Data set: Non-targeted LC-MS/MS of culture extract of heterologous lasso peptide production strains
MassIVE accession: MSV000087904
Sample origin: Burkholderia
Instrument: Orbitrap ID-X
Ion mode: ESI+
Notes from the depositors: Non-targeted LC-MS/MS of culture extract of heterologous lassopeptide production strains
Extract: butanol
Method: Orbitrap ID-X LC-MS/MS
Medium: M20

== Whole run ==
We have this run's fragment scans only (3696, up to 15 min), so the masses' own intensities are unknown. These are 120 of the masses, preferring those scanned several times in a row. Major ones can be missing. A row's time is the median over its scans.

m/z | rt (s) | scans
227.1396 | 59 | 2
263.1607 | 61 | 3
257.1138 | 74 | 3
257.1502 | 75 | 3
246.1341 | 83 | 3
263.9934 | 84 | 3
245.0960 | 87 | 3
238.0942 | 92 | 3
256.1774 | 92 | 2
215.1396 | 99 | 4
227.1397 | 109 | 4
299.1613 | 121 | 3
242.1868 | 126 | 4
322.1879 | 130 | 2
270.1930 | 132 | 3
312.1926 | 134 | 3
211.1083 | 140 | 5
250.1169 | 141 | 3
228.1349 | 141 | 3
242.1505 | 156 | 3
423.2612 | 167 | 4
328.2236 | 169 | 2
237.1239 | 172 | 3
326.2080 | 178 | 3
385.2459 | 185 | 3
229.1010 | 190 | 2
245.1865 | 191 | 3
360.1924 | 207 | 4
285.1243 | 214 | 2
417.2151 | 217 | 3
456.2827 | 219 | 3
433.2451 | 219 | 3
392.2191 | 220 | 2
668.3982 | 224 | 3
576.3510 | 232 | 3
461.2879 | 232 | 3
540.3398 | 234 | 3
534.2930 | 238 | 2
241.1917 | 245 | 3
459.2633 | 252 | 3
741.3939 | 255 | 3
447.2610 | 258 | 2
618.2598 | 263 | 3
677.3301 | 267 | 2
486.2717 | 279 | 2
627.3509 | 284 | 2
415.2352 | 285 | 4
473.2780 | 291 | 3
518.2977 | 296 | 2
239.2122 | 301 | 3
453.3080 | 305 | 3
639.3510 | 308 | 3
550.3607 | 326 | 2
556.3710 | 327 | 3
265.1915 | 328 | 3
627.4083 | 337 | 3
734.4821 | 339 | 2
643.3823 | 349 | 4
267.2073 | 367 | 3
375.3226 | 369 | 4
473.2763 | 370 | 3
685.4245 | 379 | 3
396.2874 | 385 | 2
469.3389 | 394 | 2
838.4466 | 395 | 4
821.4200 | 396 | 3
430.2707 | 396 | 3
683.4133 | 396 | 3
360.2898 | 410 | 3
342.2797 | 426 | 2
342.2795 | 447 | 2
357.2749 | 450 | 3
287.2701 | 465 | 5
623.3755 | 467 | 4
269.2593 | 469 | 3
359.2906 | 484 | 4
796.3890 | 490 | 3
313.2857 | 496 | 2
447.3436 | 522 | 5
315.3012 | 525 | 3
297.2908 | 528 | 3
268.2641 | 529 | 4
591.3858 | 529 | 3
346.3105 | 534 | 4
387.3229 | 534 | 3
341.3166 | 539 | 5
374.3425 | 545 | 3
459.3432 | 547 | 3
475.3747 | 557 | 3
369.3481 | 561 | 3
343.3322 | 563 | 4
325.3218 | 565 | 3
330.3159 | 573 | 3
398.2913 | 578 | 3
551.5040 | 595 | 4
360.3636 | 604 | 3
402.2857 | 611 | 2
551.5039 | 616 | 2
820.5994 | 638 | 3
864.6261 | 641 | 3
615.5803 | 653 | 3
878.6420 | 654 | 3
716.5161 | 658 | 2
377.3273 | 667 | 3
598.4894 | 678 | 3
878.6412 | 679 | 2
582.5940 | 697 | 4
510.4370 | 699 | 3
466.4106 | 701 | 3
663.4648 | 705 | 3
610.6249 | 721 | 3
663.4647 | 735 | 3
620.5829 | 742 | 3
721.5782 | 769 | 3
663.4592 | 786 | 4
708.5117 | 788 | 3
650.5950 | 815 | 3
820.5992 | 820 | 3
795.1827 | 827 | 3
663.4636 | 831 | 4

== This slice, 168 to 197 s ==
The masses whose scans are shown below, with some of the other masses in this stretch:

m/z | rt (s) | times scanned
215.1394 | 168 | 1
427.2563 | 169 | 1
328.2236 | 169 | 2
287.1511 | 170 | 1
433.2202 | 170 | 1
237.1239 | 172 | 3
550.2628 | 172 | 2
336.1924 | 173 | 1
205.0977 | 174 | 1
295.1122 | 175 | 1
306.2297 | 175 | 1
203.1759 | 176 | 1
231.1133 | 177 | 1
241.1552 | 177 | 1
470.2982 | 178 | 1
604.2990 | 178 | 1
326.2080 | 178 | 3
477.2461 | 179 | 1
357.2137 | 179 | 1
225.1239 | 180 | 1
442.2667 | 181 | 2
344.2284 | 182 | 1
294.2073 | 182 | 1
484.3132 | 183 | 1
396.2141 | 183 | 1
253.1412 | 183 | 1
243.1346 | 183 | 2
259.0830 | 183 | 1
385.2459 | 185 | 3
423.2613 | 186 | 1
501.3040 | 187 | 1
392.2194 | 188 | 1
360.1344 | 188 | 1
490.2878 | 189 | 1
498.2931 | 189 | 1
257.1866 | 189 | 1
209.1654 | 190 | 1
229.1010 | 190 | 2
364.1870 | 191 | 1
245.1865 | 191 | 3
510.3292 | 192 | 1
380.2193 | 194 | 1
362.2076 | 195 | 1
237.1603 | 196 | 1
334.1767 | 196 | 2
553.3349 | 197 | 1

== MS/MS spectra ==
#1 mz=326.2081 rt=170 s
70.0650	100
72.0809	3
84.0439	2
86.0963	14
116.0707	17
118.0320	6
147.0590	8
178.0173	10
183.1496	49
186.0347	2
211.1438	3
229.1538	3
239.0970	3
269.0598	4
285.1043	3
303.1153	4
Likely formula C16H27N3O4 ([M+H]+, ion C16H28N3O4+). (p = 0.96).
Chance of each structure for C16H27N3O4 [M+H]+: Pro-Ile-Pro, CCC(C)C(NC(=O)C1CCCN1)C(=O)N1CCCC1C(=O)O, p=0.15; Ile-Pro-Pro, CCC(C)C(N)C(=O)N1CCCC1C(=O)N1CCCC1C(=O)O, p=0.08; Pro-Leu-Pro, CC(C)CC(NC(=O)C1CCCN1)C(=O)N1CCCC1C(=O)O, p=0.07; not listed, p=0.70
Peaks: m/z 70.0650 C4H8N+; m/z 86.0963 C5H12N+; m/z 116.0707 C5H10NO2+; m/z 183.1496 C10H19N2O+

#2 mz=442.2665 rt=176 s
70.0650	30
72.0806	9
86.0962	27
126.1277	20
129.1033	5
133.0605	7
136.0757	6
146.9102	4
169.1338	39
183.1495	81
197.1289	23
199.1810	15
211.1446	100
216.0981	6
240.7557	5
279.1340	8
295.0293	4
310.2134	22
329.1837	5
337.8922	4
Likely formula C20H35N5O6 ([M+H]+, ion C20H36N5O6+). (p = 0.99).
Peaks: m/z 70.0650 C4H8N+; m/z 72.0806 C4H10N+; m/z 86.0962 C5H12N+; m/z 126.1277 C8H16N+; m/z 133.0605 C4H9N2O3+; m/z 136.0757 C8H10NO+; m/z 169.1338 C9H17N2O+; m/z 183.1495 C10H19N2O+; m/z 197.1289 C10H17N2O2+; m/z 199.1810 C11H23N2O+; m/z 211.1446 C11H19N2O2+; m/z 216.0981 C8H14N3O4+; m/z 279.1340 C14H19N2O4+; m/z 310.2134 C16H28N3O3+

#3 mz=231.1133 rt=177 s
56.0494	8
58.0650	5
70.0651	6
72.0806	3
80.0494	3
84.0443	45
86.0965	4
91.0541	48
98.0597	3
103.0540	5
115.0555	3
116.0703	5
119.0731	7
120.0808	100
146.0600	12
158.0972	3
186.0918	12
Ion formula C13H15N2O2+; adduct and structure open. (p = 1.00). Likely class: Carboxylic acids and derivatives.
Peaks: m/z 56.0494 C3H6N+; m/z 58.0650 C3H8N+; m/z 70.0651 C4H8N+; m/z 84.0443 C4H6NO+; m/z 91.0541 C7H7+; m/z 103.0540 C8H7+; m/z 116.0703 C5H10NO2+; m/z 120.0808 C8H10N+; m/z 146.0600 C9H8NO+; m/z 186.0918 C12H12NO+

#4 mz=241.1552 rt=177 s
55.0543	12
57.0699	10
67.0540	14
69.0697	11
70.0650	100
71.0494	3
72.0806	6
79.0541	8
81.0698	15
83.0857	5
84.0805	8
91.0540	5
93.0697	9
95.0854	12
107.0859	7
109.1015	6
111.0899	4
Ion formula C12H21N2O3+; adduct and structure open. (p = 0.91). Likely class: Carboxylic acids and derivatives.
Peaks: m/z 55.0543 C4H7+; m/z 57.0699 C4H9+; m/z 67.0540 C5H7+; m/z 69.0697 C5H9+; m/z 70.0650 C4H8N+; m/z 72.0806 C4H10N+; m/z 79.0541 C6H7+; m/z 81.0698 C6H9+; m/z 83.0857 C6H11+; m/z 84.0805 C5H10N+; m/z 91.0540 C7H7+; m/z 93.0697 C7H9+; m/z 95.0854 C7H11+; m/z 107.0859 C8H11+; m/z 109.1015 C8H13+

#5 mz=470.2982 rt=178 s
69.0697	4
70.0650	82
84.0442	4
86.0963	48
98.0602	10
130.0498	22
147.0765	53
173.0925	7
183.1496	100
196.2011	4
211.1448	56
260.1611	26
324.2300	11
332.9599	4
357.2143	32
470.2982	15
Likely formula C22H39N5O6 ([M+H]+, ion C22H40N5O6+). (p = 0.99). Likely class: Polypeptides.
Peaks: m/z 70.0650 C4H8N+; m/z 86.0963 C5H12N+; m/z 98.0602 C5H8NO+; m/z 130.0498 C5H8NO3+; m/z 147.0765 C5H11N2O3+; m/z 173.0925 C7H13N2O3+; m/z 183.1496 C10H19N2O+; m/z 211.1448 C11H19N2O2+; m/z 260.1611 C11H22N3O4+; m/z 357.2143 C16H29N4O5+; m/z 470.2982 C22H40N5O6+ (precursor)

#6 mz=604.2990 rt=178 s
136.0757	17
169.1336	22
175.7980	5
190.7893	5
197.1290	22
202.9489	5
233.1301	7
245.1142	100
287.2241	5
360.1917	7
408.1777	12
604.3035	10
Likely formula C29H41N5O9 ([M+H]+, ion C29H42N5O9+). (p = 0.97). Likely class: Polypeptides.
Chance of each structure for C29H41N5O9 [M+H]+: CC(C)C(N)C(=O)N1CCCC1C(=O)NC(Cc1ccc(O)cc1)C(=O)N1CCCC1C(=O)NC(CCC(=O)O)C(=O)O (in silico), p=0.22; not listed, p=0.78
Peaks: m/z 136.0757 C8H10NO+; m/z 169.1336 C9H17N2O+; m/z 197.1290 C10H17N2O2+; m/z 245.1142 C10H17N2O5+; m/z 287.2241 C17H27N4+; m/z 360.1917 C19H26N3O4+; m/z 408.1777 C19H26N3O7+; m/z 604.3035 C29H42N5O9+ (precursor)

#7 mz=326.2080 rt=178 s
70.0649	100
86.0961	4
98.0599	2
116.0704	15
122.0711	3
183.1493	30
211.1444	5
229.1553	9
Likely formula C16H27N3O4 ([M+H]+, ion C16H28N3O4+). (p = 0.99).
Chance of each structure for C16H27N3O4 [M+H]+: Pro-Ile-Pro, CCC(C)C(NC(=O)C1CCCN1)C(=O)N1CCCC1C(=O)O, p=0.16; Ile-Pro-Pro, CCC(C)C(N)C(=O)N1CCCC1C(=O)N1CCCC1C(=O)O, p=0.08; Pro-Leu-Pro, CC(C)CC(NC(=O)C1CCCN1)C(=O)N1CCCC1C(=O)O, p=0.07; not listed, p=0.69
Peaks: m/z 70.0649 C4H8N+; m/z 86.0961 C5H12N+; m/z 116.0704 C5H10NO2+; m/z 183.1493 C10H19N2O+; m/z 211.1444 C11H19N2O2+; m/z 229.1553 C11H21N2O3+

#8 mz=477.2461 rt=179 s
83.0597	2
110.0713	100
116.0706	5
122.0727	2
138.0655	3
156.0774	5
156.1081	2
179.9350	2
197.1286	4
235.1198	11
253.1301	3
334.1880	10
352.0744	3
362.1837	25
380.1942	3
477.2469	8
Likely formula C22H32N6O6 ([M+H]+, ion C22H33N6O6+). (p = 0.96). Likely class: Polypeptides.
Chance of each structure for C22H32N6O6 [M+H]+: CC(C)CC(NC(=O)C1CCC(=O)N1)C(=O)NC(Cc1cnc[nH]1)C(=O)N1CCCC1C(=O)O (in silico), p=0.09; CCC(C)C(NC(=O)C1CCC(=O)N1)C(=O)NC(Cc1cnc[nH]1)C(=O)N1CCCC1C(=O)O (in silico), p=0.07; not listed, p=0.84
Peaks: m/z 110.0713 C5H8N3+; m/z 116.0706 C5H10NO2+; m/z 156.0774 C6H10N3O2+; m/z 235.1198 C11H15N4O2+; m/z 334.1880 C16H24N5O3+; m/z 477.2469 C22H33N6O6+ (precursor)

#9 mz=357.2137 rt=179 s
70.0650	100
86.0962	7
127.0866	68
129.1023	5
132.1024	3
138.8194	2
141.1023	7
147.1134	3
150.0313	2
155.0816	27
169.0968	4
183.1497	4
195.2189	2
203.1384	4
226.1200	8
Likely formula C16H28N4O5 ([M+H]+, ion C16H29N4O5+). (p = 0.96).
Chance of each structure for C16H28N4O5 [M+H]+: CC(C)CC(NC(=O)C(C)NC(=O)CNC(=O)C1CCCN1)C(=O)O (in silico), p=0.12; CCC(C)C(NC(=O)C(C)NC(=O)CNC(=O)C1CCCN1)C(=O)O (in silico), p=0.06; not listed, p=0.82
Peaks: m/z 70.0650 C4H8N+; m/z 86.0962 C5H12N+; m/z 127.0866 C6H11N2O+; m/z 129.1023 C6H13N2O+; m/z 141.1023 C7H13N2O+; m/z 155.0816 C7H11N2O2+; m/z 169.0968 C8H13N2O2+

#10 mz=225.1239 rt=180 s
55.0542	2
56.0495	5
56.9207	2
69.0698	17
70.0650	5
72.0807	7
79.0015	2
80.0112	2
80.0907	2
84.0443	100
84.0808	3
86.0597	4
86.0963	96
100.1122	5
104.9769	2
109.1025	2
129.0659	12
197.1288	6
Ion formula C11H17N2O3+; adduct and structure open. (p = 1.00).
Peaks: m/z 56.0495 C3H6N+; m/z 69.0698 C5H9+; m/z 70.0650 C4H8N+; m/z 72.0807 C4H10N+; m/z 84.0443 C4H6NO+; m/z 86.0597 C4H8NO+; m/z 86.0963 C5H12N+; m/z 100.1122 C6H14N+; m/z 129.0659 C5H9N2O2+; m/z 197.1288 C10H17N2O2+

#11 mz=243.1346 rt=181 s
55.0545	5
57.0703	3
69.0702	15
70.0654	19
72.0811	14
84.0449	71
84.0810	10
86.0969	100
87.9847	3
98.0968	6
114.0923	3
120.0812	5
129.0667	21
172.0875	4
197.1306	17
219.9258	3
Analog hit: Pro-ile | CCC(C)C(NC(=O)C1CCCN1)C(=O)O | [M+H]+ | delta +13.9793 | +O -H2. (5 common, 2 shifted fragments) Formula C11H18N2O4, [M+H]+. The link is tentative.
Peaks: m/z 55.0545 C4H7+; m/z 69.0702 C5H9+; m/z 70.0654 C4H8N+; m/z 72.0811 C4H10N+; m/z 84.0449 C4H6NO+; m/z 84.0810 C5H10N+; m/z 86.0969 C5H12N+; m/z 120.0812 C8H10N+

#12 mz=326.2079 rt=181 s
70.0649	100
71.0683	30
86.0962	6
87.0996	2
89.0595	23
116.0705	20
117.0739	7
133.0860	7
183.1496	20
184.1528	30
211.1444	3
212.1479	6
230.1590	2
Likely formula C16H27N3O4 ([M+H]+, ion C16H28N3O4+). (p = 1.00).
Peaks: m/z 70.0649 C4H8N+; m/z 86.0962 C5H12N+; m/z 116.0705 C5H10NO2+; m/z 183.1496 C10H19N2O+

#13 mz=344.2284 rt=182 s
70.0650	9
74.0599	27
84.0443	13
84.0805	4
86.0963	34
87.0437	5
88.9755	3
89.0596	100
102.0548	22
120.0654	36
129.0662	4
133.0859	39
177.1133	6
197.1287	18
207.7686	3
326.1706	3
Ion formula C14H34NO8+; adduct and structure open. (p = 0.97).
Peaks: m/z 87.0437 C4H7O2+; m/z 89.0596 C4H9O2+; m/z 133.0859 C6H13O3+

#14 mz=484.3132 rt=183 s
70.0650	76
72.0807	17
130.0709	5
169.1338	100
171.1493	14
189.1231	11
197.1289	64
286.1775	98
Likely formula C23H41N5O6 ([M+H]+, ion C23H42N5O6+). (p = 0.99).
Peaks: m/z 70.0650 C4H8N+; m/z 72.0807 C4H10N+; m/z 169.1338 C9H17N2O+; m/z 171.1493 C9H19N2O+; m/z 189.1231 C8H17N2O3+; m/z 197.1289 C10H17N2O2+

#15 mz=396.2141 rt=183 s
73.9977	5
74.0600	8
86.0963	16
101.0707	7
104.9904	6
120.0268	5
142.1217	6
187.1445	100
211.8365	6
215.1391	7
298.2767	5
Likely formula C19H29N3O6 ([M+H]+, ion C19H30N3O6+). (p = 0.97). Likely class: Polypeptides.
Chance of each structure for C19H29N3O6 [M+H]+: Thr-Ile-Tyr, CCC(C)C(NC(=O)C(N)C(C)O)C(=O)NC(Cc1ccc(O)cc1)C(=O)O, p=0.07; Thr-Leu-Tyr, CC(C)CC(NC(=O)C(N)C(C)O)C(=O)NC(Cc1ccc(O)cc1)C(=O)O, p=0.04; not listed, p=0.89
Peaks: m/z 74.0600 C3H8NO+; m/z 86.0963 C5H12N+; m/z 101.0707 C4H9N2O+; m/z 142.1217 C8H16NO+; m/z 187.1445 C9H19N2O2+; m/z 215.1391 C10H19N2O3+

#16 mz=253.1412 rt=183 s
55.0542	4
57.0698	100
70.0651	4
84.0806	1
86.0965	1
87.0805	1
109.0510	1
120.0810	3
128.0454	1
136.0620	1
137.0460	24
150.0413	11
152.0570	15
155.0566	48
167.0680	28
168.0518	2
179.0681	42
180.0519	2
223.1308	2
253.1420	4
By mass alone: 137.0460 C5H5N4O+, 57.0698 C4H9+. No confident formula. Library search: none.

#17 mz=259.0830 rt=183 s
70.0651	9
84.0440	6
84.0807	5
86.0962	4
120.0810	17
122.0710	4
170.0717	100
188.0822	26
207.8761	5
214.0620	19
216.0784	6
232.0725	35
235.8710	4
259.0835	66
Likely formula C12H10N4O3 ([M+H]+, ion C12H11N4O3+). (p = 0.86). Likely class: Pteridines and derivatives.
Peaks: m/z 84.0440 C4H6NO+; m/z 170.0717 C10H8N3+; m/z 188.0822 C10H10N3O+; m/z 214.0620 C11H8N3O2+; m/z 232.0725 C11H10N3O3+; m/z 259.0835 C12H11N4O3+ (precursor)

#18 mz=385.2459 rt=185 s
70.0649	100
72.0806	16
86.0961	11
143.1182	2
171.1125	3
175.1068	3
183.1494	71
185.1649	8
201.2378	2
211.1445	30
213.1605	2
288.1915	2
Likely formula C18H32N4O5 ([M+H]+, ion C18H33N4O5+). (p = 0.97).
Chance of each structure for C18H32N4O5 [M+H]+: CCC(C)C(NC(=O)C1CCCN1)C(=O)NC(C(=O)NCC(=O)O)C(C)C (in silico), p=0.14; CC(C)CC(NC(=O)C1CCCN1)C(=O)NC(C(=O)NCC(=O)O)C(C)C (in silico), p=0.07; not listed, p=0.79
Peaks: m/z 70.0649 C4H8N+; m/z 72.0806 C4H10N+; m/z 86.0961 C5H12N+; m/z 183.1494 C10H19N2O+; m/z 185.1649 C10H21N2O+; m/z 211.1445 C11H19N2O2+

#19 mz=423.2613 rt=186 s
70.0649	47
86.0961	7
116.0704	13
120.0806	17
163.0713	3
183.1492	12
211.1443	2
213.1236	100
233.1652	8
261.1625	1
Likely formula C21H34N4O5 ([M+H]+, ion C21H35N4O5+). (p = 0.96).
Chance of each structure for C21H34N4O5 [M+H]+: CC(C)CC(NC(=O)C1CCCN1)C(=O)N1CCCC1C(=O)N1CCCC1C(=O)O (in silico), p=0.07; CCC(C)C(NC(=O)C1CCCN1)C(=O)N1CCCC1C(=O)N1CCCC1C(=O)O (in silico), p=0.06; not listed, p=0.87
Peaks: m/z 70.0649 C4H8N+; m/z 86.0961 C5H12N+; m/z 116.0704 C5H10NO2+; m/z 120.0806 C8H10N+; m/z 183.1492 C10H19N2O+; m/z 213.1236 C10H17N2O3+; m/z 233.1652 C14H21N2O+

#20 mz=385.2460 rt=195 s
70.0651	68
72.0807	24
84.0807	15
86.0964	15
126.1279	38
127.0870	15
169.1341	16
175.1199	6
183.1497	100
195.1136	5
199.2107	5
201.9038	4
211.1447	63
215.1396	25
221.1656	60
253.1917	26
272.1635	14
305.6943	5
Likely formula C18H32N4O5 ([M+H]+, ion C18H33N4O5+). (p = 0.95). Likely class: Polypeptides.
Peaks: m/z 70.0651 C4H8N+; m/z 72.0807 C4H10N+; m/z 84.0807 C5H10N+; m/z 86.0964 C5H12N+; m/z 126.1279 C8H16N+; m/z 127.0870 C6H11N2O+; m/z 169.1341 C9H17N2O+; m/z 175.1199 C6H15N4O2+; m/z 183.1497 C10H19N2O+; m/z 195.1136 C10H15N2O2+; m/z 211.1447 C11H19N2O2+; m/z 215.1396 C10H19N2O3+; m/z 221.1656 C13H21N2O+; m/z 253.1917 C14H25N2O2+

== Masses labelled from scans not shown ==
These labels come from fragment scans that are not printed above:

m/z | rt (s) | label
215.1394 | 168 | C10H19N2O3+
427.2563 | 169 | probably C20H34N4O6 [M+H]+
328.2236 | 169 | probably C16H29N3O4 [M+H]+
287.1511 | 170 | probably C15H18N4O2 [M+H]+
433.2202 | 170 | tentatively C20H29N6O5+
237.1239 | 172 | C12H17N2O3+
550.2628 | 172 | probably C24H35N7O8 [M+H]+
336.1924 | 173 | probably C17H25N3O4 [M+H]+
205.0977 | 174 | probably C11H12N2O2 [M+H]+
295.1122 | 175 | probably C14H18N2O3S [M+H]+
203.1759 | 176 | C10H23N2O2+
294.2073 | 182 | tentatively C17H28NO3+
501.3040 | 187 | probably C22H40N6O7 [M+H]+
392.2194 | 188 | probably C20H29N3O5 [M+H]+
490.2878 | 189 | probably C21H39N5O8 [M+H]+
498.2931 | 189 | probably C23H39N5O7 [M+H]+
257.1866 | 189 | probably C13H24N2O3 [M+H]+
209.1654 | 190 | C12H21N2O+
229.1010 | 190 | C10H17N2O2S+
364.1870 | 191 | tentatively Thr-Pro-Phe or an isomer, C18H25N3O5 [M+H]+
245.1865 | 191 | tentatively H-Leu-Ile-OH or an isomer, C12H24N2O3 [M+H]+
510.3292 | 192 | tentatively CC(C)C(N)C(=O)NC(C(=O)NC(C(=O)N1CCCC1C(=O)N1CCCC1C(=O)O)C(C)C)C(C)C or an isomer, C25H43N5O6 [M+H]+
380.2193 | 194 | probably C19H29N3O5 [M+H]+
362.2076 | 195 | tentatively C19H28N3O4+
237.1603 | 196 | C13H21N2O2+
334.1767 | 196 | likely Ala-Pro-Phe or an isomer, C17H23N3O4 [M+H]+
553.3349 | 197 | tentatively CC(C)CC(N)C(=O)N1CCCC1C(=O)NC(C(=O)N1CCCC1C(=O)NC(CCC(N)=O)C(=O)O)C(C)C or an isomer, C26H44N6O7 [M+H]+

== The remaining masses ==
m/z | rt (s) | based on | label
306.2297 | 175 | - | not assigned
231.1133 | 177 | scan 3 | C13H15N2O2+
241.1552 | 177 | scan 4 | C12H21N2O3+
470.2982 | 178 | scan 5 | probably C22H39N5O6 [M+H]+
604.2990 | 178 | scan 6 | probably C29H41N5O9 [M+H]+
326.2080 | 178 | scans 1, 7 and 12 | probably C16H27N3O4 [M+H]+
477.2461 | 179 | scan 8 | probably C22H32N6O6 [M+H]+
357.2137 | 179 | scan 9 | probably C16H28N4O5 [M+H]+
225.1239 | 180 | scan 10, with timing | probably [M+H-H2O]+ of the molecule that gives 243.1346 (C11H18N2O4)
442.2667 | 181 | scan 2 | probably C20H35N5O6 [M+H]+
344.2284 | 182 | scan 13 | C14H34NO8+
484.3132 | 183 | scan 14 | probably C23H41N5O6 [M+H]+
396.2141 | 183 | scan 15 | probably C19H29N3O6 [M+H]+
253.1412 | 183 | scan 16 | not assigned
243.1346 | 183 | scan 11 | probably C11H18N2O4 [M+H]+
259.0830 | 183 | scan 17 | probably C12H10N4O3 [M+H]+
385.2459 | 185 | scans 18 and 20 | probably C18H32N4O5 [M+H]+
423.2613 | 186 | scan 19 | probably C21H34N4O5 [M+H]+
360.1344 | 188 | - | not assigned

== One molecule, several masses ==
- At 183 s, 2 masses probably come from one molecule, C11H18N2O4: 243.1346 [M+H]+ and 225.1239 [M+H-H2O]+.